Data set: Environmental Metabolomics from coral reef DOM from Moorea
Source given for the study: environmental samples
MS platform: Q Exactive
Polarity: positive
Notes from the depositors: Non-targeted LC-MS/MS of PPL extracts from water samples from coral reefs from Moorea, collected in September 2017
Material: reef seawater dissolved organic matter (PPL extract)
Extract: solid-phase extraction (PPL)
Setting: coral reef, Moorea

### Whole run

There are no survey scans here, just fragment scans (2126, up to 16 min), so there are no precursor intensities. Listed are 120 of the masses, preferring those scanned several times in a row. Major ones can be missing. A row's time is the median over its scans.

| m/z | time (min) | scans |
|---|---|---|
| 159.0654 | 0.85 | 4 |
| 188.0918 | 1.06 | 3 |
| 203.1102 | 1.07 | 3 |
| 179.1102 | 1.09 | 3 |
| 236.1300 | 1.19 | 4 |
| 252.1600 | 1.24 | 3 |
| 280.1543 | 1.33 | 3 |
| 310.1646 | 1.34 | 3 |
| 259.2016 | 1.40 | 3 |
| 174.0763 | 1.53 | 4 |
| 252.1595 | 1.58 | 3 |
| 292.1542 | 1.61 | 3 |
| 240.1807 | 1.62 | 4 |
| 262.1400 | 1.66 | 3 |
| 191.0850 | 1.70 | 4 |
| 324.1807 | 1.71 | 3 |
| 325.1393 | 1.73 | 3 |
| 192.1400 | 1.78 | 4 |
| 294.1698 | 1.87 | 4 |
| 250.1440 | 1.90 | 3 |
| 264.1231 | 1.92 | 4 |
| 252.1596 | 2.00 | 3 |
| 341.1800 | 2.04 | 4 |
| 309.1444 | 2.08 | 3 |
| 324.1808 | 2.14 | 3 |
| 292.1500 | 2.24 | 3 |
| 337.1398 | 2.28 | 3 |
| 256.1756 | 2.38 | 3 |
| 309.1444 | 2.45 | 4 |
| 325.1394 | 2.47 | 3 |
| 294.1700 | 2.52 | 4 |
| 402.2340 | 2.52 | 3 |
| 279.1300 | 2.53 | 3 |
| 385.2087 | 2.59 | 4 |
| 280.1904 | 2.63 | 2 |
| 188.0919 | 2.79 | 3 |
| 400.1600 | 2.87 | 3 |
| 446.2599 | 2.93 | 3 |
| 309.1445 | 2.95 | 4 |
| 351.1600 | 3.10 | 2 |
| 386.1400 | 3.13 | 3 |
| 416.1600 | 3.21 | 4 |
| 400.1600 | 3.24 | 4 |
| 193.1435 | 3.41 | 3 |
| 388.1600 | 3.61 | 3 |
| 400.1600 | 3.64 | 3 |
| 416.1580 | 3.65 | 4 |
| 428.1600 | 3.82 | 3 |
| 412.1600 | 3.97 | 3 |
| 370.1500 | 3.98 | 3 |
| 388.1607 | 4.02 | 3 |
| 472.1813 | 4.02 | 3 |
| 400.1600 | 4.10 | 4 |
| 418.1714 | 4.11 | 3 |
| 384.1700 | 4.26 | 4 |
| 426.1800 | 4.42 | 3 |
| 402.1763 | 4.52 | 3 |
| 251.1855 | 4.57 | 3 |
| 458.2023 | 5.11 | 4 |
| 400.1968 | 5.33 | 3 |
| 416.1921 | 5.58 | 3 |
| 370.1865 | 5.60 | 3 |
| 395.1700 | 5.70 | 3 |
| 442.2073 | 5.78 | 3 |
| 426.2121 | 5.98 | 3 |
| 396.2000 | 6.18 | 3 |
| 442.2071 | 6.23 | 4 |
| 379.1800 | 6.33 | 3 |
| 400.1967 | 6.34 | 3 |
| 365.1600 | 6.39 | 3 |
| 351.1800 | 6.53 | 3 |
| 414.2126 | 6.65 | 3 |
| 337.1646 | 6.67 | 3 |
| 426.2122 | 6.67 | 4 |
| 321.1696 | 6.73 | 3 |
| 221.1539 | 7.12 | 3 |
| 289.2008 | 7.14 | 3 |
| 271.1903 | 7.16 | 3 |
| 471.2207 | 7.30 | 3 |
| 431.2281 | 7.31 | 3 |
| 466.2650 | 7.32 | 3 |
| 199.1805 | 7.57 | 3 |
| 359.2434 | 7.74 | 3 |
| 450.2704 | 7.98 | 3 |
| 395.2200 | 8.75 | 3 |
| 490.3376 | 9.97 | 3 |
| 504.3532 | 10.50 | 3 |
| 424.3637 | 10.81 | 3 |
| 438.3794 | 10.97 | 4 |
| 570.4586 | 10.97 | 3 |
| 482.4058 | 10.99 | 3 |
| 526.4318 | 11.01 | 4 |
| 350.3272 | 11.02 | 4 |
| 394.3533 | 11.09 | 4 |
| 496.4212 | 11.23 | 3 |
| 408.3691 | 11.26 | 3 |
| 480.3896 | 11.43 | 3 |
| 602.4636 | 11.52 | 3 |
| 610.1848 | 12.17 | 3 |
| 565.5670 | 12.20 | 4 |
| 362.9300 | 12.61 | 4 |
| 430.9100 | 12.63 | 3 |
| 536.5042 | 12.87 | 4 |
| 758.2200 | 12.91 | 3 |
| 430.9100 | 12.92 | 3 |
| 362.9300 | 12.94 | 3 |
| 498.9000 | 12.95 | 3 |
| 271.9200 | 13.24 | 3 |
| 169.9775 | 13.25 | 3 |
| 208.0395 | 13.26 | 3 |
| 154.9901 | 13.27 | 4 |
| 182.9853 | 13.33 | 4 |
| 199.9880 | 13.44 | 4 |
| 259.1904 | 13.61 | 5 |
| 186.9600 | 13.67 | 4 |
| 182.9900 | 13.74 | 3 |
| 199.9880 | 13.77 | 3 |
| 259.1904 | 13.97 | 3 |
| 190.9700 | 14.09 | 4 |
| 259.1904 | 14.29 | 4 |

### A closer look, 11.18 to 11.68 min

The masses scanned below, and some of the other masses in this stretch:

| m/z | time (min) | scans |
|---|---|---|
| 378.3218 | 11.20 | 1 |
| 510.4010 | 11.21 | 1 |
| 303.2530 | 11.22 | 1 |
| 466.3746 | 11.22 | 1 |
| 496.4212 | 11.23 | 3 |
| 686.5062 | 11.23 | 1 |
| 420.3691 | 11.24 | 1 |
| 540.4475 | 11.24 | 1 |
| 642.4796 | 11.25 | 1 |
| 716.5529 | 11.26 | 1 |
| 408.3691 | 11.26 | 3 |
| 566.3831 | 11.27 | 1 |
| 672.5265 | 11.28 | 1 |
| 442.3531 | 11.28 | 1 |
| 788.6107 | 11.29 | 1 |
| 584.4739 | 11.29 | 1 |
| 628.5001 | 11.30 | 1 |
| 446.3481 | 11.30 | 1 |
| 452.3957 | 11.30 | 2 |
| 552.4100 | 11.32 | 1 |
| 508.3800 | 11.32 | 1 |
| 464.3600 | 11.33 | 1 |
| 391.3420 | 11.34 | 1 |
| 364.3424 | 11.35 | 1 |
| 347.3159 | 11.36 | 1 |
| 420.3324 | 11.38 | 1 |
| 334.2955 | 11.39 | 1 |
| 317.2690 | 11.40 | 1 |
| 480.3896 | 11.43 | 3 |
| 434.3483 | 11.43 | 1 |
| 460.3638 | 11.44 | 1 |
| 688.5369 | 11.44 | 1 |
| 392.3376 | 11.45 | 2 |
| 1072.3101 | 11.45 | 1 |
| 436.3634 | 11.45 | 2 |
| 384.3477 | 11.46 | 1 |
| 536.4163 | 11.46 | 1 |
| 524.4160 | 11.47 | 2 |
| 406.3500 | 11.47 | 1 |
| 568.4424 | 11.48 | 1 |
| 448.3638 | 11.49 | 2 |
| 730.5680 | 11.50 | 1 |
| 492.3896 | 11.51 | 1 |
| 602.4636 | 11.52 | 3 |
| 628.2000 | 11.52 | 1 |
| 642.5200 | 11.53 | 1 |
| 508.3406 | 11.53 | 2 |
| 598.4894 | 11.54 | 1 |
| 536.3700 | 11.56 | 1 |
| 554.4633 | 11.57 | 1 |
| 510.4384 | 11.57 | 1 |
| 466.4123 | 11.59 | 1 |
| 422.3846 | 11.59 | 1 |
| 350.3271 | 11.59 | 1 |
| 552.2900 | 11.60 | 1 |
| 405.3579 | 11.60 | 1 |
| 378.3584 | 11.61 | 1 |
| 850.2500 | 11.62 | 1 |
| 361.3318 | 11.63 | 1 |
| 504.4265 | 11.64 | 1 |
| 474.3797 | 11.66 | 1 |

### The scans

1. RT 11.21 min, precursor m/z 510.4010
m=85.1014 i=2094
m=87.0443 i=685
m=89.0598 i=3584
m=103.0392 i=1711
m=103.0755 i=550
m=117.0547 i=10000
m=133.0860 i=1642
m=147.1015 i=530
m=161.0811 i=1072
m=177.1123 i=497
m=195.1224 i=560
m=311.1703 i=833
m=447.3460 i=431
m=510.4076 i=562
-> Tentatively CCCCCCCCCCCCCOCCOCCOCCOCCOCCOCC(=O)OC or a related isomer (C26H52O8, [M+NH4]+). Estimated probability 0.51.
Fragment ions: 311.1703 C13H27O8+; 195.1224 C8H19O5+; 177.1123 C8H17O4+; 161.0811 C7H13O4+; 147.1015 C7H15O3+; 133.0860 C6H13O3+; 117.0547 C5H9O3+; 103.0755 C5H11O2+; 103.0392 C4H7O3+; 89.0598 C4H9O2+; 87.0443 C4H7O2+; 85.1014 C6H13+

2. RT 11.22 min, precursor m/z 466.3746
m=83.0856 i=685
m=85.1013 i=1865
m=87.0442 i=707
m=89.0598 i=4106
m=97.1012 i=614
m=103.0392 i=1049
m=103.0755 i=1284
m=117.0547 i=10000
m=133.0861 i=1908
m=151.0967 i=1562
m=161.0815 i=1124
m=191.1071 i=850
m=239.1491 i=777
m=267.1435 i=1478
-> Tentatively CCCCCCCCCCCCCOCCOCCOCCOCCOCC(=O)OC or a related isomer (C24H48O7, [M+NH4]+). Estimated probability 0.59. Class: Carboxylic acids and derivatives.
Fragment ions: 267.1435 C11H23O7+; 239.1491 C10H23O6+; 191.1071 C12H15O2+; 161.0815 C7H13O4+; 151.0967 C6H15O4+; 117.0547 C5H9O3+; 103.0755 C5H11O2+; 103.0392 C4H7O3+; 97.1012 C7H13+; 87.0442 C4H7O2+; 85.1013 C6H13+; 83.0856 C6H11+

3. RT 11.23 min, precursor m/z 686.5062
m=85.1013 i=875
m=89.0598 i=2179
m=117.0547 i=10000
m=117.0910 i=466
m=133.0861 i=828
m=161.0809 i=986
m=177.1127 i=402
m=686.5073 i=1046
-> Tentatively CCCCCCCCCCCCCOCCOCCOCCOCCOCCOCCOCCOCCOCCOCC(=O)OC or a related isomer (C34H68O12, [M+NH4]+). Estimated probability 0.58. Class: Carboxylic acids and derivatives.
Fragment ions: 686.5073 C34H72NO12+ precursor; 177.1127 C8H17O4+; 161.0809 C7H13O4+; 133.0861 C6H13O3+; 117.0910 C6H13O2+; 117.0547 C5H9O3+; 89.0598 C4H9O2+; 85.1013 C6H13+

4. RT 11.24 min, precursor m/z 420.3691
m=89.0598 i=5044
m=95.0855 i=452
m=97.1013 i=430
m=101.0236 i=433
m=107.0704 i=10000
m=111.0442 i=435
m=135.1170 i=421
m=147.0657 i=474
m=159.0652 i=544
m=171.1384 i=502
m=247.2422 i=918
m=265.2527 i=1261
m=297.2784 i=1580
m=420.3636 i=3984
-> Likely formula C23H46O5 ([M+NH4]+, ion C23H50NO5+). Estimated probability 0.75.
Fragment ions: 171.1384 C10H19O2+; 159.0652 C7H11O4+; 147.0657 C6H11O4+; 135.1170 C10H15+; 111.0442 C6H7O2+; 107.0704 C4H11O3+; 101.0236 C4H5O3+; 97.1013 C7H13+; 95.0855 C7H11+

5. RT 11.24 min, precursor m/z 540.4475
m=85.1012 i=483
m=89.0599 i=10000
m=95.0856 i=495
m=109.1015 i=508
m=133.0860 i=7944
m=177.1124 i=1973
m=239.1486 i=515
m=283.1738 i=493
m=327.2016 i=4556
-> Tentatively CCCCCCCCCCCCCCOCCOCCOCCOCCOCCOCCOCCO or a related isomer (C28H58O8, [M+NH4]+). Estimated probability 0.59.
Fragment ions: 327.2016 C14H31O8+; 239.1486 C10H23O6+; 109.1015 C8H13+; 95.0856 C7H11+; 85.1012 C6H13+

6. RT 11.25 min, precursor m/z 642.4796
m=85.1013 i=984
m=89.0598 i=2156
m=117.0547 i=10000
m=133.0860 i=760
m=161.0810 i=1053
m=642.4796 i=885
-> Tentatively CCCCCCCCCCCCCOCCOCCOCCOCCOCCOCCOCCOCCOCC(=O)OC or a related isomer (C32H64O11, [M+NH4]+). Estimated probability 0.57.
Fragment ions: 642.4796 C32H68NO11+ precursor; 161.0810 C7H13O4+; 133.0860 C6H13O3+; 117.0547 C5H9O3+; 89.0598 C4H9O2+; 85.1013 C6H13+

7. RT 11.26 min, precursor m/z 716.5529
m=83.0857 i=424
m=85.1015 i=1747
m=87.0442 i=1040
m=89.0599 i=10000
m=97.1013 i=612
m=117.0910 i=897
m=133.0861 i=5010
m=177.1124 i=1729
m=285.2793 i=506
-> Tentatively CCCCCCCCCCCCCCOCCOCCOCCOCCOCCOCCOCCOCCOCCOCCOCCO or a related isomer (C36H74O12, [M+NH4]+). Estimated probability 0.69.
Fragment ions: 285.2793 C18H37O2+; 177.1124 C8H17O4+; 133.0861 C6H13O3+; 117.0910 C6H13O2+; 97.1013 C7H13+; 89.0599 C4H9O2+; 87.0442 C4H7O2+; 85.1015 C6H13+; 83.0857 C6H11+

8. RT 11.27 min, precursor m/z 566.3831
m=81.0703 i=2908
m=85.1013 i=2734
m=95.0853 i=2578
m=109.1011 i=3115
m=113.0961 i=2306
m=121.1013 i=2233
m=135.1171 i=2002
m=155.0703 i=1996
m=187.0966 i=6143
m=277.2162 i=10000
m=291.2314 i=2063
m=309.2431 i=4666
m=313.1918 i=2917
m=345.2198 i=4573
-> Formula candidates: C28H57NO8P+, score 0.34. Low-mass fragments fit 155.0703 C8H11O3+, 135.1171 C10H15+, 121.1013 C9H13+, 113.0961 C7H13O+, 109.1011 C8H13+, 95.0853 C7H11+, 85.1013 C6H13+, 81.0703 C6H9+.

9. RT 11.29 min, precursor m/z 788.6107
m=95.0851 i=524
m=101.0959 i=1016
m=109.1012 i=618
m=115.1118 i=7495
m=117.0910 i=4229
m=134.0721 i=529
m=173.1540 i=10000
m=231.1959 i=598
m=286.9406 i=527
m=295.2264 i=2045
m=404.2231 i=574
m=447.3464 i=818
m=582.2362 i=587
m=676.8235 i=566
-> Likely formula C40H82O13 ([M+NH4]+, ion C40H86NO13+). Estimated probability 0.85.
Fragment ions: 295.2264 C18H31O3+; 231.1959 C13H27O3+; 173.1540 C10H21O2+; 117.0910 C6H13O2+; 115.1118 C7H15O+; 109.1012 C8H13+; 101.0959 C6H13O+; 95.0851 C7H11+
Ranked candidates for C40H82O13 [M+NH4]+: CCCCOCC(C)OCC(C)OCC(C)OCC(C)OCC(C)OCC(C)OCC(C)OCC(C)OCC(C)OCC(C)OCC(C)OCC(C)O (0.49); CCCCOC(C)COC(C)COC(C)COC(C)COC(C)COC(C)COC(C)COC(C)COC(C)COC(C)COC(C)COC(C)CO (0.15); none of these (0.36)

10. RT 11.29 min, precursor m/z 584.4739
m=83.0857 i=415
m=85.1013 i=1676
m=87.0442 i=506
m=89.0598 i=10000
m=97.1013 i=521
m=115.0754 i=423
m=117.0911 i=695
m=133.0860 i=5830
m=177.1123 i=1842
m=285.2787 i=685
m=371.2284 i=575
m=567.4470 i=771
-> Tentatively CCCCCCCCCCCCCCOCCOCCOCCOCCOCCOCCOCCOCCO or a related isomer (C30H62O9, [M+NH4]+). Estimated probability 0.65. Class: Organooxygen compounds.
Fragment ions: 567.4470 C30H63O9+; 371.2284 C16H35O9+; 285.2787 C18H37O2+; 177.1123 C8H17O4+; 133.0860 C6H13O3+; 117.0911 C6H13O2+; 115.0754 C6H11O2+; 97.1013 C7H13+; 89.0598 C4H9O2+; 87.0442 C4H7O2+; 85.1013 C6H13+; 83.0857 C6H11+

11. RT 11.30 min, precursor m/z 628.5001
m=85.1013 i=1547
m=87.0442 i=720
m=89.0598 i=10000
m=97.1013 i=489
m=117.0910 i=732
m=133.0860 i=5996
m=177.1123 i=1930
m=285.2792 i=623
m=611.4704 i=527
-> Tentatively CCCCCCCCCCCCCCOCCOCCOCCOCCOCCOCCOCCOCCOCCO or a related isomer (C32H66O10, [M+NH4]+). Estimated probability 0.63. Class: Organooxygen compounds.
Fragment ions: 285.2792 C18H37O2+; 177.1123 C8H17O4+; 133.0860 C6H13O3+; 117.0910 C6H13O2+; 97.1013 C7H13+; 89.0598 C4H9O2+; 87.0442 C4H7O2+; 85.1013 C6H13+

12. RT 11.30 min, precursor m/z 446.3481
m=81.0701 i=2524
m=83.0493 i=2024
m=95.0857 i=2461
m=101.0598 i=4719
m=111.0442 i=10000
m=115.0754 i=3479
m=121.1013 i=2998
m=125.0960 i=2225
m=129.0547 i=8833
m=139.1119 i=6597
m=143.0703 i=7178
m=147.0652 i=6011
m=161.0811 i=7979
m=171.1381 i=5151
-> Tentatively 6-(2-hexadecanoyloxyethoxy)-6-oxohexanoic acid, CCCCCCCCCCCCCCCC(=O)OCCOC(=O)CCCCC(=O)O or a related isomer (C24H44O6, [M+NH4]+). Estimated probability 0.51. Class: Fatty Acyls.
Fragment ions: 171.1381 C10H19O2+; 161.0811 C7H13O4+; 147.0652 C6H11O4+; 143.0703 C7H11O3+; 139.1119 C9H15O+; 129.0547 C6H9O3+; 125.0960 C8H13O+; 121.1013 C9H13+; 115.0754 C6H11O2+; 111.0442 C6H7O2+; 101.0598 C5H9O2+; 95.0857 C7H11+; 83.0493 C5H7O+; 81.0701 C6H9+

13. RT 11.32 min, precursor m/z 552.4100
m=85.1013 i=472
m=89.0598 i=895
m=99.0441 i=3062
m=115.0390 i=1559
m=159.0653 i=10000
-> Likely formula C28H54O9 ([M+NH4]+, ion C28H58NO9+). Estimated probability 0.90. Class: Carboxylic acids and derivatives.
Fragment ions: 159.0653 C7H11O4+; 115.0390 C5H7O3+; 99.0441 C5H7O2+; 89.0598 C4H9O2+; 85.1013 C6H13+
Ranked candidates for C28H54O9 [M+NH4]+: CCCCCCCCCCCCCOCCOCCOCCOCCOCCOC(=O)CCC(=O)OC (in silico) (0.14); CCCCCCCCCCCCCOCCOCCOCCOCCOCCOC(=O)CCCC(=O)O (in silico) (0.03); none of these (0.83)

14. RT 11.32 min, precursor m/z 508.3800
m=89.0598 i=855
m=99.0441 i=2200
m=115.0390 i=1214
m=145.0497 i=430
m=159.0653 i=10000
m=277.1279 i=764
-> Low-mass fragments fit 159.0653 C7H11O4+, 115.0390 C5H7O3+, 99.0441 C5H7O2+, 89.0598 C4H9O2+.

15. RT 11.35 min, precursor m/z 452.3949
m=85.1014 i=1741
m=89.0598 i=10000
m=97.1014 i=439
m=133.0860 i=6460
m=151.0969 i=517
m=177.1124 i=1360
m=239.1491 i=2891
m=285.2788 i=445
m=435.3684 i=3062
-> Likely CCCCCCCCCCCCCCOCCOCCOCCOCCOCCO or a close isomer (C24H50O6, [M+NH4]+). Estimated probability 0.73. Class: Organooxygen compounds.
Fragment ions: 435.3684 C24H51O6+; 239.1491 C10H23O6+; 151.0969 C6H15O4+; 97.1014 C7H13+; 85.1014 C6H13+

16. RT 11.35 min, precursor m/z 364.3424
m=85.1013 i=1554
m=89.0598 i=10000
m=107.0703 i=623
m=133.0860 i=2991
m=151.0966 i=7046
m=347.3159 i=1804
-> Tentatively 2-[2-(2-tetradecoxyethoxy)ethoxy]ethanol, CCCCCCCCCCCCCCOCCOCCOCCO or a related isomer (C20H42O4, [M+NH4]+). Estimated probability 0.61.
Fragment ions: 347.3159 C20H43O4+; 151.0966 C6H15O4+; 107.0703 C4H11O3+; 85.1013 C6H13+

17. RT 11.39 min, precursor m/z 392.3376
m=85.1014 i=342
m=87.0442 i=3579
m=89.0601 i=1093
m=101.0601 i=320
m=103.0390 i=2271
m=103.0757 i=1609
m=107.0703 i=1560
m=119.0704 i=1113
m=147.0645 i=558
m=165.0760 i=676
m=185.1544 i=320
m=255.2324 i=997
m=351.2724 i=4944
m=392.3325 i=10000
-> Low-mass fragments fit 165.0760 C6H13O5+, 119.0704 C5H11O3+, 107.0703 C4H11O3+, 103.0757 C5H11O2+, 103.0390 C4H7O3+, 101.0601 C5H9O2+, 89.0601 C4H9O2+, 87.0442 C4H7O2+, 85.1014 C6H13+. Possible markers: 89.0601 (polyethylene glycol unit).

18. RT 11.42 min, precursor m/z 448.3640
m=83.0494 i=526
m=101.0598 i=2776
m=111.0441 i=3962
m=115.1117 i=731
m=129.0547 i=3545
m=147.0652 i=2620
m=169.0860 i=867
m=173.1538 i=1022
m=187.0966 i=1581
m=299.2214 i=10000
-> Likely formula C24H46O6 ([M+NH4]+, ion C24H50NO6+). Estimated probability 0.93.
Fragment ions: 187.0966 C9H15O4+; 173.1538 C10H21O2+; 169.0860 C9H13O3+; 147.0652 C6H11O4+; 129.0547 C6H9O3+; 115.1117 C7H15O+; 111.0441 C6H7O2+; 101.0598 C5H9O2+; 83.0494 C5H7O+

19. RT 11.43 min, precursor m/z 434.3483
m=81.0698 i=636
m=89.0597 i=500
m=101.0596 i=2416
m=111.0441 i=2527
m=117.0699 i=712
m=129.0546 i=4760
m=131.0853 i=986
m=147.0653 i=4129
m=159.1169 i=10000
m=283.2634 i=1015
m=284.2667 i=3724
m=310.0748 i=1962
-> Likely formula C23H44O6 ([M+NH4]+, ion C23H48NO6+). A better scan would help confirm this. Estimated probability 0.88.
Fragment ions: 283.2634 C18H35O2+; 159.1169 C12H15+; 147.0653 C6H11O4+; 131.0853 C10H11+; 129.0546 C6H9O3+; 117.0699 C9H9+; 111.0441 C6H7O2+; 101.0596 C5H9O2+; 81.0698 C6H9+

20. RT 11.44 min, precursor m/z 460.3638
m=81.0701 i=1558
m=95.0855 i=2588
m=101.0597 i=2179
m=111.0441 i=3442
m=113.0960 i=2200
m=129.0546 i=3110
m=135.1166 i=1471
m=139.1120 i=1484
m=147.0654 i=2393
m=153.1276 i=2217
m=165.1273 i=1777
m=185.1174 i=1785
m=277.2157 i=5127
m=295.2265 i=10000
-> Ion formula C25H50NO6+; adduct and structure open. This ion alone may not settle the call. Estimated probability 0.94.
Fragment ions: 185.1174 C10H17O3+; 165.1273 C11H17O+; 153.1276 C10H17O+; 147.0654 C6H11O4+; 139.1120 C9H15O+; 135.1166 C10H15+; 129.0546 C6H9O3+; 113.0960 C7H13O+; 111.0441 C6H7O2+; 101.0597 C5H9O2+; 95.0855 C7H11+; 81.0701 C6H9+

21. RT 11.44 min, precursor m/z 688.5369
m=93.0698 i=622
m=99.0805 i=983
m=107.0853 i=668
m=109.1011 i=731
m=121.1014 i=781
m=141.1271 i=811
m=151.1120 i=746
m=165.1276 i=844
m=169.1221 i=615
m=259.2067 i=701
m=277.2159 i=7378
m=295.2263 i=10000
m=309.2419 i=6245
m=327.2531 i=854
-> Ion formula probably C38H74NO9+. This spectrum alone may not be enough to confirm it. Estimated probability 0.64.
Fragment ions: 327.2531 C19H35O4+; 309.2419 C19H33O3+; 295.2263 C18H31O3+; 277.2159 C18H29O2+; 259.2067 C18H27O+; 169.1221 C10H17O2+; 165.1276 C11H17O+; 151.1120 C10H15O+; 141.1271 C9H17O+; 121.1014 C9H13+; 109.1011 C8H13+; 107.0853 C8H11+; 99.0805 C6H11O+; 93.0698 C7H9+

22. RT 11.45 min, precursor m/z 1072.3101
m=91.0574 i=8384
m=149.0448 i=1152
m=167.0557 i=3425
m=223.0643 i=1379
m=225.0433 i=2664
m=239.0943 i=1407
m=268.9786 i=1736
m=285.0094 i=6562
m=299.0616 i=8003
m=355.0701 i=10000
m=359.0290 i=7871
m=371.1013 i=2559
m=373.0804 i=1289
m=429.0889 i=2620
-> Reads as siloxane background ion. Estimated probability 0.95.

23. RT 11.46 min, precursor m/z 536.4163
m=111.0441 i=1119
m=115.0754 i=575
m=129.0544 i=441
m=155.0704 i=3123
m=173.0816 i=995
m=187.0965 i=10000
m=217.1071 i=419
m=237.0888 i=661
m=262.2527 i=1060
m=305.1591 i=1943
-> Formula candidates: C28H58NO8+, score 0.62. If right, neutral C28H54O8, [M+NH4]+. If C28H58NO8+: peaks explained: 262.2527 C18H32N+, 217.1071 C10H17O5+, 187.0965 C9H15O4+, 173.0816 C8H13O4+, 155.0704 C8H11O3+, 129.0544 C6H9O3+, 115.0754 C6H11O2+, 111.0441 C6H7O2+.

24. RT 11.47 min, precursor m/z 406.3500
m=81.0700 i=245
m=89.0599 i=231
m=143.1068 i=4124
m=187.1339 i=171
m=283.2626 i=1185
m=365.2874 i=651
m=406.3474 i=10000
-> Low-mass fragments fit 143.1068 C8H15O2+, 89.0599 C4H9O2+, 81.0700 C6H9+.

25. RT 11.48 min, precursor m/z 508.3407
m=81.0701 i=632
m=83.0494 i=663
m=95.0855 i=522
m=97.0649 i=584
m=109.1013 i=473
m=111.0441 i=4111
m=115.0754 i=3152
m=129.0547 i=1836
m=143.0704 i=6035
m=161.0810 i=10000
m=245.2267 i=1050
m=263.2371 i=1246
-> Formula candidates: C25H51NO7P+, score 0.48; C32H46NO4+, score 0.17. Low-mass fragments fit 161.0810 C7H13O4+, 143.0704 C7H11O3+, 129.0547 C6H9O3+, 115.0754 C6H11O2+, 111.0441 C6H7O2+, 97.0649 C6H9O+, 95.0855 C7H11+, 83.0494 C5H7O+, 81.0701 C6H9+.

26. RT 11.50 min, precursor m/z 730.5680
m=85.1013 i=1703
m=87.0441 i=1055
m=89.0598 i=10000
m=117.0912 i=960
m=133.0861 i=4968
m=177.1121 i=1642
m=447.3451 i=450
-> Tentatively CCCCCCCCCCCCCCCOCCOCCOCCOCCOCCOCCOCCOCCOCCOCCOCCO or a related isomer (C37H76O12, [M+NH4]+). Estimated probability 0.52. Class: Organooxygen compounds.
Fragment ions: 177.1121 C8H17O4+; 133.0861 C6H13O3+; 117.0912 C6H13O2+; 89.0598 C4H9O2+; 87.0441 C4H7O2+; 85.1013 C6H13+
Ranked candidates for C37H76O12 [M+NH4]+: CCCCCCCCCCCCCCCOCCOCCOCCOCCOCCOCCOCCOCCOCCOCCOCCO (0.41); none of these (0.59)

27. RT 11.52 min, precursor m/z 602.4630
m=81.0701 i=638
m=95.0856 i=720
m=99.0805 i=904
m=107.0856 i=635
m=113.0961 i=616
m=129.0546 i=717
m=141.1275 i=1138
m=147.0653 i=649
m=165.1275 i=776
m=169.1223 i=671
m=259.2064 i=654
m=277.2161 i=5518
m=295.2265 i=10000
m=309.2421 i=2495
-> Ion formula probably C33H64NO8+. Estimated probability 0.75.
Fragment ions: 309.2421 C19H33O3+; 295.2265 C18H31O3+; 277.2161 C18H29O2+; 259.2064 C18H27O+; 169.1223 C10H17O2+; 165.1275 C11H17O+; 147.0653 C6H11O4+; 141.1275 C9H17O+; 129.0546 C6H9O3+; 113.0961 C7H13O+; 107.0856 C8H11+; 99.0805 C6H11O+; 95.0856 C7H11+; 81.0701 C6H9+

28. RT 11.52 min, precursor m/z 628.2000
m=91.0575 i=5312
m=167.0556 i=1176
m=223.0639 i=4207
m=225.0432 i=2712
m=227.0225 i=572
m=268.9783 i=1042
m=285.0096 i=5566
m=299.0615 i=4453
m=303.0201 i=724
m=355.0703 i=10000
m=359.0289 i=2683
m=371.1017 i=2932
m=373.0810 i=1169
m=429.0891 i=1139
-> Reads as siloxane background ion. Estimated probability 0.95.

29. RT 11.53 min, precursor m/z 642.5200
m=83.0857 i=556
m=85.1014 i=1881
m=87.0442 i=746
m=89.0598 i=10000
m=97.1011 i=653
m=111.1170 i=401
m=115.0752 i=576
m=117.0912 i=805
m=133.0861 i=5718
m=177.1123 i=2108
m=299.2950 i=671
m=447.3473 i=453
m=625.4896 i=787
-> Low-mass fragments fit 133.0861 C6H13O3+, 117.0912 C6H13O2+, 115.0752 C6H11O2+, 97.1011 C7H13+, 89.0598 C4H9O2+, 87.0442 C4H7O2+, 85.1014 C6H13+, 83.0857 C6H11+. Possible markers: 133.0861 (polyethylene glycol unit), 89.0598 (polyethylene glycol unit).

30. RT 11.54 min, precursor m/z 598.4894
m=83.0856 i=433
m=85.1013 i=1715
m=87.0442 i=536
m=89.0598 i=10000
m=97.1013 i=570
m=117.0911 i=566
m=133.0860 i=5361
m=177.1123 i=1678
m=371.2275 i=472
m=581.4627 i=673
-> Tentatively CCCCCCCCCCCCCCCOCCOCCOCCOCCOCCOCCOCCOCCO or a related isomer (C31H64O9, [M+NH4]+). Estimated probability 0.68. Class: Organooxygen compounds.
Fragment ions: 581.4627 C31H65O9+; 371.2275 C16H35O9+; 117.0911 C6H13O2+; 97.1013 C7H13+; 87.0442 C4H7O2+; 85.1013 C6H13+; 83.0856 C6H11+

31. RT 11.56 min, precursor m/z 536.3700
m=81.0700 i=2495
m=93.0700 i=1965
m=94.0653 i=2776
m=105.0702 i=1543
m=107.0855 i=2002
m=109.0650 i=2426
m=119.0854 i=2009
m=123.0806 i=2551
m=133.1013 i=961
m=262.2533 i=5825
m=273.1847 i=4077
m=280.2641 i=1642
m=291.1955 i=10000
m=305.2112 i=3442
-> Ion formula probably C29H50N3O6+. Estimated probability 0.54.
Fragment ions: 305.2112 C19H29O3+; 291.1955 C18H27O3+; 280.2641 C18H34NO+; 273.1847 C18H25O2+; 262.2533 C18H32N+; 133.1013 C10H13+; 123.0806 C8H11O+; 119.0854 C9H11+; 109.0650 C7H9O+; 107.0855 C8H11+; 105.0702 C8H9+; 94.0653 C6H8N+; 93.0700 C7H9+; 81.0700 C6H9+

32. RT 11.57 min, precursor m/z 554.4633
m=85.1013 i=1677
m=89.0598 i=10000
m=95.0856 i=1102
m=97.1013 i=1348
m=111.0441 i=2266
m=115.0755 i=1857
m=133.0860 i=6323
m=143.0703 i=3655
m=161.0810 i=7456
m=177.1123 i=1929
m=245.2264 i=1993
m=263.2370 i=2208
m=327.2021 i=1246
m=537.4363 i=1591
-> Tentatively CCCCCCCCCCCCCCCOCCOCCOCCOCCOCCOCCOCCO or a related isomer (C29H60O8, [M+NH4]+). Estimated probability 0.51.
Fragment ions: 537.4363 C29H61O8+; 327.2021 C14H31O8+; 263.2370 C18H31O+; 245.2264 C18H29+; 161.0810 C7H13O4+; 143.0703 C7H11O3+; 115.0755 C6H11O2+; 111.0441 C6H7O2+; 97.1013 C7H13+; 95.0856 C7H11+; 85.1013 C6H13+
Ranked candidates for C29H60O8 [M+NH4]+: CCCCCCCCCCCCCCCOCCOCCOCCOCCOCCOCCOCCO (0.27); none of these (0.73)

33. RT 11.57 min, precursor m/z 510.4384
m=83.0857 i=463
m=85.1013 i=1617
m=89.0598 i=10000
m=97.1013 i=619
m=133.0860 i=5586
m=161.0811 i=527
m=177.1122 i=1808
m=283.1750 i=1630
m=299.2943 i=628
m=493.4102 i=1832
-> Tentatively CCCCCCCCCCCCCCCOCCOCCOCCOCCOCCOCCO or a related isomer (C27H56O7, [M+NH4]+). Estimated probability 0.50.
Fragment ions: 493.4102 C27H57O7+; 283.1750 C12H27O7+; 161.0811 C7H13O4+; 97.1013 C7H13+; 85.1013 C6H13+; 83.0857 C6H11+

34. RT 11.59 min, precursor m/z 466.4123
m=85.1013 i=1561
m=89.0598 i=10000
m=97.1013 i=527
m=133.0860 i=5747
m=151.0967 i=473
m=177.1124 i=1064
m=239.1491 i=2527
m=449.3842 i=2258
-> Tentatively CCCCCCCCCCCCCCCOCCOCCOCCOCCOCCO or a related isomer (C25H52O6, [M+NH4]+). Estimated probability 0.54.
Fragment ions: 449.3842 C25H53O6+; 239.1491 C10H23O6+; 151.0967 C6H15O4+; 97.1013 C7H13+; 85.1013 C6H13+

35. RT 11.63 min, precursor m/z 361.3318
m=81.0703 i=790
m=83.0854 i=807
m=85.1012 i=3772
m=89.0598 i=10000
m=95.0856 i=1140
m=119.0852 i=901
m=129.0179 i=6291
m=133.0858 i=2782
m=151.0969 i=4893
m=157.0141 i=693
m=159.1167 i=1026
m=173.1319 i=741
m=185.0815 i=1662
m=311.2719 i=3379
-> Tentatively 2-[2-(2-pentadecoxyethoxy)ethoxy]ethanol, CCCCCCCCCCCCCCCOCCOCCOCCO or a related isomer (C21H44O4, [M+H]+). Estimated probability 0.52. Class: Organooxygen compounds.
Fragment ions: 151.0969 C6H15O4+; 119.0852 C9H11+; 95.0856 C7H11+; 85.1012 C6H13+; 83.0854 C6H11+; 81.0703 C6H9+
Ranked candidates for C21H44O4 [M+H]+: 2-[2-(2-pentadecoxyethoxy)ethoxy]ethanol, CCCCCCCCCCCCCCCOCCOCCOCCO (0.43); none of these (0.57)

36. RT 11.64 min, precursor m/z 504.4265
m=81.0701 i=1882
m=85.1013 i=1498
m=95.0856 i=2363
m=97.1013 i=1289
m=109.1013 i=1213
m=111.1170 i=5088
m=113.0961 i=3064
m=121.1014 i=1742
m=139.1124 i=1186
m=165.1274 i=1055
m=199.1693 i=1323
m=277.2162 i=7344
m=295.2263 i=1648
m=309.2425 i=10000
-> Ion formula probably C28H58NO6+. A better scan would help confirm this. Estimated probability 0.67.
Fragment ions: 277.2162 C18H29O2+; 199.1693 C12H23O2+; 165.1274 C11H17O+; 139.1124 C9H15O+; 121.1014 C9H13+; 113.0961 C7H13O+; 111.1170 C8H15+; 109.1013 C8H13+; 97.1013 C7H13+; 95.0856 C7H11+; 85.1013 C6H13+; 81.0701 C6H9+

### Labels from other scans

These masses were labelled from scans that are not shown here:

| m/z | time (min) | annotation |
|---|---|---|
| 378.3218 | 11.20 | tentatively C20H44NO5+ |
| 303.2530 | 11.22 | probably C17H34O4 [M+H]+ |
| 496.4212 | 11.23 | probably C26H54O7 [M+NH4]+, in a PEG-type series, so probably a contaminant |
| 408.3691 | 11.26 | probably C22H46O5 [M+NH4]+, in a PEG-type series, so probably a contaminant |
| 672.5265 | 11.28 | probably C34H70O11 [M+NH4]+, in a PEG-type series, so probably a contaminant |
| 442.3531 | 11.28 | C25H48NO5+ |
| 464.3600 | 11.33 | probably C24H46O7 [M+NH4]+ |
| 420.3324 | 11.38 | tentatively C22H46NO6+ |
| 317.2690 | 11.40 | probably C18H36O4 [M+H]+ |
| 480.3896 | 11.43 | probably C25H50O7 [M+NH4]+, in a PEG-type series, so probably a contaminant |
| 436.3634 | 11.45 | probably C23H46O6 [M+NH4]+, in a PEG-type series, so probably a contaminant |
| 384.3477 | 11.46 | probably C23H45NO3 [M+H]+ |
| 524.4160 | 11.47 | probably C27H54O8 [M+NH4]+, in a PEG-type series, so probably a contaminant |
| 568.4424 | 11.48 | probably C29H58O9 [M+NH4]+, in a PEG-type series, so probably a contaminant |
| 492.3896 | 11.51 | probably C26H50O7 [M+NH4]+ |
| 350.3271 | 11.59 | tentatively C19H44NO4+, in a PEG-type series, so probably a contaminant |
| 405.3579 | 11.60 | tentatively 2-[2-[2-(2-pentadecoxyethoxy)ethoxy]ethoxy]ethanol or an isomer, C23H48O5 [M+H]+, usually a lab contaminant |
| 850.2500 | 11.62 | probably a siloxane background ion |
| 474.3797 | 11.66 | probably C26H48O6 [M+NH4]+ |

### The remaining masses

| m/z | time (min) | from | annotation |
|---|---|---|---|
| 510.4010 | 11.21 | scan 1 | tentatively CCCCCCCCCCCCCOCCOCCOCCOCCOCCOCC(=O)OC or an isomer, C26H52O8 [M+NH4]+, usually a lab contaminant |
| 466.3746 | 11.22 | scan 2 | tentatively CCCCCCCCCCCCCOCCOCCOCCOCCOCC(=O)OC or an isomer, C24H48O7 [M+NH4]+, usually a lab contaminant |
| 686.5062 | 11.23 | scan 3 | tentatively CCCCCCCCCCCCCOCCOCCOCCOCCOCCOCCOCCOCCOCCOCC(=O)OC or an isomer, C34H68O12 [M+NH4]+, usually a lab contaminant |
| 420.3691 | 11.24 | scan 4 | probably C23H46O5 [M+NH4]+ |
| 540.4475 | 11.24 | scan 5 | tentatively CCCCCCCCCCCCCCOCCOCCOCCOCCOCCOCCOCCO or an isomer, C28H58O8 [M+NH4]+, usually a lab contaminant |
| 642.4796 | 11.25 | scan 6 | tentatively CCCCCCCCCCCCCOCCOCCOCCOCCOCCOCCOCCOCCOCC(=O)OC or an isomer, C32H64O11 [M+NH4]+, usually a lab contaminant |
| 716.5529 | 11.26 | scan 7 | tentatively CCCCCCCCCCCCCCOCCOCCOCCOCCOCCOCCOCCOCCOCCOCCOCCO or an isomer, C36H74O12 [M+NH4]+, usually a lab contaminant |
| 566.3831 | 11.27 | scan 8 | unassigned |
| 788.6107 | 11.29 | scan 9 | probably C40H82O13 [M+NH4]+ |
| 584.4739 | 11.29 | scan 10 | tentatively CCCCCCCCCCCCCCOCCOCCOCCOCCOCCOCCOCCOCCO or an isomer, C30H62O9 [M+NH4]+, usually a lab contaminant |
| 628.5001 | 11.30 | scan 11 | tentatively CCCCCCCCCCCCCCOCCOCCOCCOCCOCCOCCOCCOCCOCCO or an isomer, C32H66O10 [M+NH4]+, usually a lab contaminant |
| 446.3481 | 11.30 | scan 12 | tentatively 6-(2-hexadecanoyloxyethoxy)-6-oxohexanoic acid or an isomer, C24H44O6 [M+NH4]+ |
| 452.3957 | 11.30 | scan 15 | likely CCCCCCCCCCCCCCOCCOCCOCCOCCOCCO or an isomer, C24H50O6 [M+NH4]+, usually a lab contaminant |
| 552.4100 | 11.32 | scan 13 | probably C28H54O9 [M+NH4]+ |
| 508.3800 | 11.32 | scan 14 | unassigned |
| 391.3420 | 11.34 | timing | probably [M+H]+ of the molecule that gives 408.3691 (C22H46O5), in a PEG-type series, so probably a contaminant |
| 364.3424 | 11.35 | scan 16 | tentatively 2-[2-(2-tetradecoxyethoxy)ethoxy]ethanol or an isomer, C20H42O4 [M+NH4]+, usually a lab contaminant |
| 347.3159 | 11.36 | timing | probably [M+H]+ of the molecule that gives 364.3424 (tentatively 2-[2-(2-tetradecoxyethoxy)ethoxy]ethanol or an isomer), usually a lab contaminant |
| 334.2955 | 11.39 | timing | probably [M+NH4]+ of the molecule that gives 317.2690 (C18H36O4) |
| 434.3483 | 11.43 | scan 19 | probably C23H44O6 [M+NH4]+ |
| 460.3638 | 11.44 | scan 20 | probably C25H50NO6+ |
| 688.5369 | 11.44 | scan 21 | tentatively C38H74NO9+ |
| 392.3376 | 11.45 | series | likely a PEG-type polymer or detergent, in a series with steps of C2H4O |
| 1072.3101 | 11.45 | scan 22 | probably a siloxane background ion |
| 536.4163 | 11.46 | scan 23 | unassigned |
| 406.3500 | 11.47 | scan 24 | unassigned |
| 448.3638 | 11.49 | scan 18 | probably C24H46O6 [M+NH4]+ |
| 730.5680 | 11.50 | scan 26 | tentatively CCCCCCCCCCCCCCCOCCOCCOCCOCCOCCOCCOCCOCCOCCOCCOCCO or an isomer, C37H76O12 [M+NH4]+, usually a lab contaminant |
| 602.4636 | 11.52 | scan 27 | tentatively C33H64NO8+ |
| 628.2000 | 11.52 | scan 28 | probably a siloxane background ion |
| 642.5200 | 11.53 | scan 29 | unassigned |
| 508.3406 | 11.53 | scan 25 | unassigned |
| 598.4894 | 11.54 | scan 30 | tentatively CCCCCCCCCCCCCCCOCCOCCOCCOCCOCCOCCOCCOCCO or an isomer, C31H64O9 [M+NH4]+, usually a lab contaminant |
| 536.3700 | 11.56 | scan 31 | tentatively C29H50N3O6+ |
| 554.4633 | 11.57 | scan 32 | tentatively CCCCCCCCCCCCCCCOCCOCCOCCOCCOCCOCCOCCO or an isomer, C29H60O8 [M+NH4]+, usually a lab contaminant |
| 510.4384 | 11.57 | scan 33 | tentatively CCCCCCCCCCCCCCCOCCOCCOCCOCCOCCOCCO or an isomer, C27H56O7 [M+NH4]+, usually a lab contaminant |
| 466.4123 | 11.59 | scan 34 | tentatively CCCCCCCCCCCCCCCOCCOCCOCCOCCOCCO or an isomer, C25H52O6 [M+NH4]+, usually a lab contaminant |
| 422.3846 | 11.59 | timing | probably [M+NH4]+ of the molecule that gives 405.3579 (C23H48O5), usually a lab contaminant |
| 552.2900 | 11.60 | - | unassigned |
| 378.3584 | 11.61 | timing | probably [M+NH4]+ of the molecule that gives 361.3318 (tentatively 2-[2-(2-pentadecoxyethoxy)ethoxy]ethanol or an isomer), usually a lab contaminant |
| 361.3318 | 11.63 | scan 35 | tentatively 2-[2-(2-pentadecoxyethoxy)ethoxy]ethanol or an isomer, C21H44O4 [M+H]+, usually a lab contaminant |
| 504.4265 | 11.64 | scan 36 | tentatively C28H58NO6+ |

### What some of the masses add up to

- At 11.26 min, 2 masses probably come from one molecule, C22H46O5, in a PEG-type series, so probably a contaminant: 408.3691 [M+NH4]+ and 391.3420 [M+H]+.
- At 11.35 min, 2 masses probably come from one molecule, tentatively 2-[2-(2-tetradecoxyethoxy)ethoxy]ethanol or an isomer (C20H42O4), usually a lab contaminant: 364.3424 [M+NH4]+ and 347.3159 [M+H]+.
- At 11.40 min, 2 masses probably come from one molecule, C18H36O4: 317.2690 [M+H]+ and 334.2955 [M+NH4]+.
- At 11.60 min, 2 masses probably come from one molecule, tentatively 2-[2-[2-(2-pentadecoxyethoxy)ethoxy]ethoxy]ethanol or an isomer (C23H48O5), usually a lab contaminant: 405.3579 [M+H]+ and 422.3846 [M+NH4]+.
- At 11.63 min, 2 masses probably come from one molecule, tentatively 2-[2-(2-pentadecoxyethoxy)ethoxy]ethanol or an isomer (C21H44O4), usually a lab contaminant: 361.3318 [M+H]+ and 378.3584 [M+NH4]+.